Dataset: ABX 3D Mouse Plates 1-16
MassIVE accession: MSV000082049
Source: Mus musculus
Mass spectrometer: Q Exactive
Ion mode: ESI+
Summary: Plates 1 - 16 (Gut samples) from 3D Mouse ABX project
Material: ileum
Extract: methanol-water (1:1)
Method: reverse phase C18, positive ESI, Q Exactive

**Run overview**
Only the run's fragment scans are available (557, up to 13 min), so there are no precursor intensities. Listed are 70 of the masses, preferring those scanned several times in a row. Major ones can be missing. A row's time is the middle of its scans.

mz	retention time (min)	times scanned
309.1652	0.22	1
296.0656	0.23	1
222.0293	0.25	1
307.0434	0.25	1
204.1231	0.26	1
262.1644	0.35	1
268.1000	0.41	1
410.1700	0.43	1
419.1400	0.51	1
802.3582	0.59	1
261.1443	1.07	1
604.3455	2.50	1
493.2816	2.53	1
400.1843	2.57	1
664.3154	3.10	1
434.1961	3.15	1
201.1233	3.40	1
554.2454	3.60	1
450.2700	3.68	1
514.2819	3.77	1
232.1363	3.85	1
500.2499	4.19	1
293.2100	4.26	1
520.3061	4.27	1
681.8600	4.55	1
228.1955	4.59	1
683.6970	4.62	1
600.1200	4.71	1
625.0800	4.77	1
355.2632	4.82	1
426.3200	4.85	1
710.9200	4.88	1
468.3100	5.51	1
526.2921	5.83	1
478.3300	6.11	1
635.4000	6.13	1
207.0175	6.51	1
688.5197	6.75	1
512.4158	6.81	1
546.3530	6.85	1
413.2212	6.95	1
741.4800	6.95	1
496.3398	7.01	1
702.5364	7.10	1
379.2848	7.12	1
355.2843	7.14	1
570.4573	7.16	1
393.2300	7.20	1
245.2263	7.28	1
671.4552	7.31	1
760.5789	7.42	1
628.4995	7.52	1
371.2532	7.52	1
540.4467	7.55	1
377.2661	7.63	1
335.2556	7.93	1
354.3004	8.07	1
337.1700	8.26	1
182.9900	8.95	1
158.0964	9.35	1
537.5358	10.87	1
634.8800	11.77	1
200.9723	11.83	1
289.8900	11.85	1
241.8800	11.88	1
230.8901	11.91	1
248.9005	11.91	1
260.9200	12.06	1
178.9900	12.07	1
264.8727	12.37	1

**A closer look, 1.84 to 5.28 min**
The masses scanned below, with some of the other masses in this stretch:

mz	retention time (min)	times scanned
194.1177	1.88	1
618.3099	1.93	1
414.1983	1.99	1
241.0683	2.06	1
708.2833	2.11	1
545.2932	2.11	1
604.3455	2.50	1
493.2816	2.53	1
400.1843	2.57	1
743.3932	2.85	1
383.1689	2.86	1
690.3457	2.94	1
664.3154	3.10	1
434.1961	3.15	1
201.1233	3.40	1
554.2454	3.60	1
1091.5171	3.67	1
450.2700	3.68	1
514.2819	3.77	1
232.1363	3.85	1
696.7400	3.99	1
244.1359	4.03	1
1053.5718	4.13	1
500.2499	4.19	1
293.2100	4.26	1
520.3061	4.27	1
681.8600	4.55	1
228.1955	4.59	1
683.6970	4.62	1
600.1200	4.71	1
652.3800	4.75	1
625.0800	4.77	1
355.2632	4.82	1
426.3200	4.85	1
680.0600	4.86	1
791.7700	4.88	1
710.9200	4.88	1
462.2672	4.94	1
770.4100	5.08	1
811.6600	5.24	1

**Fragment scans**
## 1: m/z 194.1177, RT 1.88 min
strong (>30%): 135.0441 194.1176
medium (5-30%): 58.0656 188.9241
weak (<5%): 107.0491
Tentatively (4-carboxyphenyl)methyl-trimethylazanium, C[N+](C)(C)Cc1ccc(C(=O)O)cc1 (C11H16NO2, [M]+). Estimated probability 0.58.
Assigned peaks:
- 58.0656 C3H8N+
- 107.0491 C7H7O+ (loss of C4H9NO)
- 135.0441 C8H7O2+ (loss of C3H9N)
- 194.1176 precursor
Candidates for C11H16NO2 [M]+, with the chance of each:
- 0.58 (4-carboxyphenyl)methyl-trimethylazanium, C[N+](C)(C)Cc1ccc(C(=O)O)cc1
- 0.06 (3-carboxyphenyl)methyl-trimethylazanium, C[N+](C)(C)Cc1cccc(C(=O)O)c1
- 0.36 none of these

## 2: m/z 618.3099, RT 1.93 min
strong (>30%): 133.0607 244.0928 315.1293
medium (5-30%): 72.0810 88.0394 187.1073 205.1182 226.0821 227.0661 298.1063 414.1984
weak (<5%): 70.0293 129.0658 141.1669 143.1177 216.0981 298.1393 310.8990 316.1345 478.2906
C25H44N7O11+; most likely C25H43N7O11 as [M+H]+. No structure assigned. Estimated probability 0.90.
Assigned peaks:
- 72.0810 C4H10N+
- 88.0394 C3H6NO2+
- 133.0607 C4H9N2O3+
- 143.1177 C7H15N2O+
- 187.1073 C8H15N2O3+
- 205.1182 C8H17N2O4+
- 226.0821 C9H12N3O4+
- 227.0661 C9H11N2O5+
- 244.0928 C9H14N3O5+
Candidates for C25H43N7O11 [M+H]+, with the chance of each:
- 0.15 CC(NC(=O)C(CCC(N)=O)NC(=O)C(N)CC(=O)O)C(=O)NC(C(=O)NC(CO)C(=O)NC(C(=O)O)C(C)C)C(C)C (in silico)
- 0.85 none of these

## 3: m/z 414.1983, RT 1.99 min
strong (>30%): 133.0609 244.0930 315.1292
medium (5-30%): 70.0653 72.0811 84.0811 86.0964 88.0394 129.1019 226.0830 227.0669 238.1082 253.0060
Best ion formula, uncertain: C17H28N5O7+. This spectrum alone may not be enough to confirm it. Estimated probability 0.71.
Assigned peaks:
- 70.0653 C4H8N+
- 72.0811 C4H10N+
- 84.0811 C5H10N+
- 86.0964 C5H12N+
- 88.0394 C3H6NO2+
- 129.1019 C6H13N2O+
- 133.0609 C4H9N2O3+
- 226.0830 C9H12N3O4+
- 227.0669 C9H11N2O5+
- 238.1082 C12H16NO4+
- 244.0930 C9H14N3O5+
- 315.1292 C12H19N4O6+ (loss of C5H9NO)

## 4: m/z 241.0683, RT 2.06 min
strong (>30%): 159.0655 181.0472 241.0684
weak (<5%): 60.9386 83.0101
Tentatively triacetin, CC(=O)OCC(COC(C)=O)OC(C)=O (C9H14O6, [M+Na]+). Estimated probability 0.69.
Assigned peaks:
- 159.0655 C7H11O4+ (loss of C2H3NaO2)
- 181.0472 C7H10NaO4+ (loss of C2H4O2)
- 241.0684 precursor
Candidates for C9H14O6 [M+Na]+, with the chance of each:
- 0.69 triacetin, CC(=O)OCC(COC(C)=O)OC(C)=O
- 0.31 none of these

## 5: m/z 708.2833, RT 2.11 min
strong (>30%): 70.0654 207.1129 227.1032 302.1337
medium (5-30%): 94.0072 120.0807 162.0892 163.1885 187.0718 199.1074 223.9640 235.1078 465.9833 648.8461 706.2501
Best ion formula, uncertain: C30H42N7O13+. Another ion of the same compound would help confirm this. Estimated probability 0.52.
Assigned peaks:
- 70.0654 C4H8N+
- 120.0807 C8H10N+
- 187.0718 C7H11N2O4+
- 199.1074 C9H15N2O3+
- 207.1129 C11H15N2O2+
- 235.1078 C12H15N2O3+

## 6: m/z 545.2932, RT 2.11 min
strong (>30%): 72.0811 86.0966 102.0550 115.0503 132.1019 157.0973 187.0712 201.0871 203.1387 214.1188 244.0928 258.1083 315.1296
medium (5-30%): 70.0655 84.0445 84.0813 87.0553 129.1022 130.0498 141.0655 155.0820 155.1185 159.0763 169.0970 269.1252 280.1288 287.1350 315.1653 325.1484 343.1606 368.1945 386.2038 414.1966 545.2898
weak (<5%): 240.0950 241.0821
C23H41N6O9+; most likely C23H40N6O9 as [M+H]+. No structure assigned. Estimated probability 0.85.
Assigned peaks:
- 70.0655 C4H8N+
- 72.0811 C4H10N+
- 84.0445 C4H6NO+
- 84.0813 C5H10N+
- 86.0966 C5H12N+
- 87.0553 C3H7N2O+
- 102.0550 C4H8NO2+
- 115.0503 C4H7N2O2+
- 129.1022 C6H13N2O+
- 130.0498 C5H8NO3+
- 132.1019 C6H14NO2+
- 141.0655 C6H9N2O2+
- 155.0820 C7H11N2O2+
- 155.1185 C8H15N2O+
- 157.0973 C7H13N2O2+
- 159.0763 C6H11N2O3+
- 169.0970 C8H13N2O2+
- 187.0712 C7H11N2O4+
- 201.0871 C8H13N2O4+
- 203.1387 C9H19N2O3+
- 214.1188 C9H16N3O3+
- 241.0821 C10H13N2O5+
- 244.0928 C9H14N3O5+
- 258.1083 C10H16N3O5+
- 269.1252 C11H17N4O4+
- 280.1288 C13H18N3O4+
- 287.1350 C11H19N4O5+
- 315.1296 C12H19N4O6+
- 343.1606 C14H23N4O6+
- 386.2038 C16H28N5O6+
- 545.2898 precursor

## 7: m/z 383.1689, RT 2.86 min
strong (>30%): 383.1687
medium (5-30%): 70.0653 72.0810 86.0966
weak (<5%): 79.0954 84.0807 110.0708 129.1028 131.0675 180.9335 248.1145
Small ions: 129.1028 C6H13N2O+, 110.0708 C5H8N3+, 86.0966 C5H12N+, 84.0807 C5H10N+, 72.0810 C4H10N+, 70.0653 C4H8N+. No formula scored well. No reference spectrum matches.

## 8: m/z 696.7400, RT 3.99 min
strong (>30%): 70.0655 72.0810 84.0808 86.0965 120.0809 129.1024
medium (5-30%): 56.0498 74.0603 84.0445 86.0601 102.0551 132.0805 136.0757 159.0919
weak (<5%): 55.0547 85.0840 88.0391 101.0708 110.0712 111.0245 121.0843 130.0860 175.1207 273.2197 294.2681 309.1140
Small ions: 159.0919 C10H11N2+, 136.0757 C8H10NO+, 132.0805 C9H10N+, 129.1024 C6H13N2O+, 120.0809 C8H10N+, 102.0551 C4H8NO2+, 86.0965 C5H12N+, 86.0601 C4H8NO+, 84.0808 C5H10N+, 84.0445 C4H6NO+, 74.0603 C3H8NO+, 72.0810 C4H10N+, 70.0655 C4H8N+, 56.0498 C3H6N+. No formula scored well. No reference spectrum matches.

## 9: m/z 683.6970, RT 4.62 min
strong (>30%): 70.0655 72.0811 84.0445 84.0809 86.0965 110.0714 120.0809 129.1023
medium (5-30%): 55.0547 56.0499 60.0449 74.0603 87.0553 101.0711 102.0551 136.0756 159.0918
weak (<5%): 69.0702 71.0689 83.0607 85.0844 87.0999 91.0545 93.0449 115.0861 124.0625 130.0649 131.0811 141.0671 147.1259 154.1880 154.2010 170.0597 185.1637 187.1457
Small ions: 159.0918 C10H11N2+, 136.0756 C8H10NO+, 129.1023 C6H13N2O+, 120.0809 C8H10N+, 110.0714 C5H8N3+, 102.0551 C4H8NO2+, 101.0711 C4H9N2O+, 87.0553 C3H7N2O+, 86.0965 C5H12N+, 84.0809 C5H10N+, 84.0445 C4H6NO+, 74.0603 C3H8NO+, 72.0811 C4H10N+, 70.0655 C4H8N+, 60.0449 C2H6NO+, 56.0499 C3H6N+, 55.0547 C4H7+. No formula scored well. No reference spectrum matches.

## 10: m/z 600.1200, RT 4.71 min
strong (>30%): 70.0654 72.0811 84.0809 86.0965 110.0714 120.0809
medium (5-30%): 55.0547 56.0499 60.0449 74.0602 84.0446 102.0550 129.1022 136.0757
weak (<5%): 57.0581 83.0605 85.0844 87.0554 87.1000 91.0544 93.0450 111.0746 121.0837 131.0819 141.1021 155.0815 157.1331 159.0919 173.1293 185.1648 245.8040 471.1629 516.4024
Small ions: 136.0757 C8H10NO+, 129.1022 C6H13N2O+, 120.0809 C8H10N+, 110.0714 C5H8N3+, 102.0550 C4H8NO2+, 86.0965 C5H12N+, 84.0809 C5H10N+, 84.0446 C4H6NO+, 74.0602 C3H8NO+, 72.0811 C4H10N+, 70.0654 C4H8N+, 60.0449 C2H6NO+, 56.0499 C3H6N+, 55.0547 C4H7+. No formula scored well. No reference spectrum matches.

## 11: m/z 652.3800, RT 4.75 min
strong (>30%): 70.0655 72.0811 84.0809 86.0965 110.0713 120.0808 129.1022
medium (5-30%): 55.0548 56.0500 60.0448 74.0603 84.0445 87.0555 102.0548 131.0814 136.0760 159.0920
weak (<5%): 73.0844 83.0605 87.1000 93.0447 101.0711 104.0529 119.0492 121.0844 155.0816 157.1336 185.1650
Small ions: 159.0920 C10H11N2+, 136.0760 C8H10NO+, 131.0814 C5H11N2O2+, 129.1022 C6H13N2O+, 120.0808 C8H10N+, 110.0713 C5H8N3+, 102.0548 C4H8NO2+, 87.0555 C3H7N2O+, 86.0965 C5H12N+, 84.0809 C5H10N+, 84.0445 C4H6NO+, 74.0603 C3H8NO+, 72.0811 C4H10N+, 70.0655 C4H8N+, 60.0448 C2H6NO+, 56.0500 C3H6N+, 55.0548 C4H7+. Tentative formulas, best first: C33H54N3O10+, score 0.36. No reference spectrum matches.

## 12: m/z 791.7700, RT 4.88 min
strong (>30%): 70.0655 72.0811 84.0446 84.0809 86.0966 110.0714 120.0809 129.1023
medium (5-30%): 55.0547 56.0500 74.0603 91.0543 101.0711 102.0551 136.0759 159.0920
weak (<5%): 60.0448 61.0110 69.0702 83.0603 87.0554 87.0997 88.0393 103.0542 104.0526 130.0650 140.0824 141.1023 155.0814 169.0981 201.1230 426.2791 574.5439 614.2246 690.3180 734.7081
Small ions: 159.0920 C10H11N2+, 136.0759 C8H10NO+, 129.1023 C6H13N2O+, 120.0809 C8H10N+, 110.0714 C5H8N3+, 102.0551 C4H8NO2+, 101.0711 C4H9N2O+, 91.0543 C7H7+, 86.0966 C5H12N+, 84.0809 C5H10N+, 84.0446 C4H6NO+, 74.0603 C3H8NO+, 72.0811 C4H10N+, 70.0655 C4H8N+, 56.0500 C3H6N+, 55.0547 C4H7+. No formula scored well. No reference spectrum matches.

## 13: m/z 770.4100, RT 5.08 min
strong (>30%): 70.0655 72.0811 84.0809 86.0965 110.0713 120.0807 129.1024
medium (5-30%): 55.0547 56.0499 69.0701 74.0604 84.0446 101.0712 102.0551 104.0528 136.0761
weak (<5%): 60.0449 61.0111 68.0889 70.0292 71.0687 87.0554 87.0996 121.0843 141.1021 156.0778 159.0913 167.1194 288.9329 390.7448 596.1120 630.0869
Small ions: 136.0761 C8H10NO+, 129.1024 C6H13N2O+, 120.0807 C8H10N+, 110.0713 C5H8N3+, 102.0551 C4H8NO2+, 101.0712 C4H9N2O+, 86.0965 C5H12N+, 84.0809 C5H10N+, 84.0446 C4H6NO+, 74.0604 C3H8NO+, 72.0811 C4H10N+, 70.0655 C4H8N+, 69.0701 C5H9+, 56.0499 C3H6N+, 55.0547 C4H7+. No formula scored well. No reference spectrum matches.

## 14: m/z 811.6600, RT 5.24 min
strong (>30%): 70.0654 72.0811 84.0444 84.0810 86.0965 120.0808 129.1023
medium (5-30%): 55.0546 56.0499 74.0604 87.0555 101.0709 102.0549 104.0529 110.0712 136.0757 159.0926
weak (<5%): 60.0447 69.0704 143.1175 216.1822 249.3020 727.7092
Small ions: 136.0757 C8H10NO+, 129.1023 C6H13N2O+, 120.0808 C8H10N+, 110.0712 C5H8N3+, 102.0549 C4H8NO2+, 101.0709 C4H9N2O+, 87.0555 C3H7N2O+, 86.0965 C5H12N+, 84.0810 C5H10N+, 84.0444 C4H6NO+, 74.0604 C3H8NO+, 72.0811 C4H10N+, 70.0654 C4H8N+, 56.0499 C3H6N+, 55.0546 C4H7+. No formula scored well. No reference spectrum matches.

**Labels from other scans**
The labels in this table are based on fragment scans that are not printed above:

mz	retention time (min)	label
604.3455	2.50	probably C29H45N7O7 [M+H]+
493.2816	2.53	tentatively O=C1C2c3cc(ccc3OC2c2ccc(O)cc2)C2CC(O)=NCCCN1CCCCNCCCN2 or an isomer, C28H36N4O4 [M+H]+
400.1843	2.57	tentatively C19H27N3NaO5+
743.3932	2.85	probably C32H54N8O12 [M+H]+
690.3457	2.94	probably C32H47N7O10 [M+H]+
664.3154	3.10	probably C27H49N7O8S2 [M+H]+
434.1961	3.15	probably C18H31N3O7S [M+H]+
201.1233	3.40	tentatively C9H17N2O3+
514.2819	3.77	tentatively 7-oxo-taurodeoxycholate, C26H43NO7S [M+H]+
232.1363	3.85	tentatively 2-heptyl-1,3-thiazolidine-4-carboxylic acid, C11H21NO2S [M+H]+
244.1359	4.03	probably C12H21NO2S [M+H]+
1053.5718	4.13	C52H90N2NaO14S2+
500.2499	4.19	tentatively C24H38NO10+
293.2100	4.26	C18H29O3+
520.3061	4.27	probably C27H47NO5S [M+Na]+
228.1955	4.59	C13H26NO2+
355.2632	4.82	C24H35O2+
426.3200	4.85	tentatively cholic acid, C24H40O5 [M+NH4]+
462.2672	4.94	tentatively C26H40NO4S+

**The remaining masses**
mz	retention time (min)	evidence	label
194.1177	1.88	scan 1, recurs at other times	tentatively (4-carboxyphenyl)methyl-trimethylazanium, C11H16NO2 [M]+, usually a lab contaminant (perhaps background, or a peak's tail)
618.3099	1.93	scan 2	probably C25H43N7O11 [M+H]+
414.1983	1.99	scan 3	tentatively C17H28N5O7+
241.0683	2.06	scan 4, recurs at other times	tentatively triacetin, C9H14O6 [M+Na]+ (perhaps background, or a peak's tail)
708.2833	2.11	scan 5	tentatively C30H42N7O13+
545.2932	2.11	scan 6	probably C23H40N6O9 [M+H]+
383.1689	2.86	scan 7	no label
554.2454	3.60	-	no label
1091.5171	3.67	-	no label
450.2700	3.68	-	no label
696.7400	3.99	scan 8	no label
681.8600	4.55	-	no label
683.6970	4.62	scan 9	no label
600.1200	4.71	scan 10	no label
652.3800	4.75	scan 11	no label
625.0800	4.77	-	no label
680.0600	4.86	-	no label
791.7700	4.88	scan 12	no label
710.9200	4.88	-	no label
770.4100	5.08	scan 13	no label
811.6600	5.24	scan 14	no label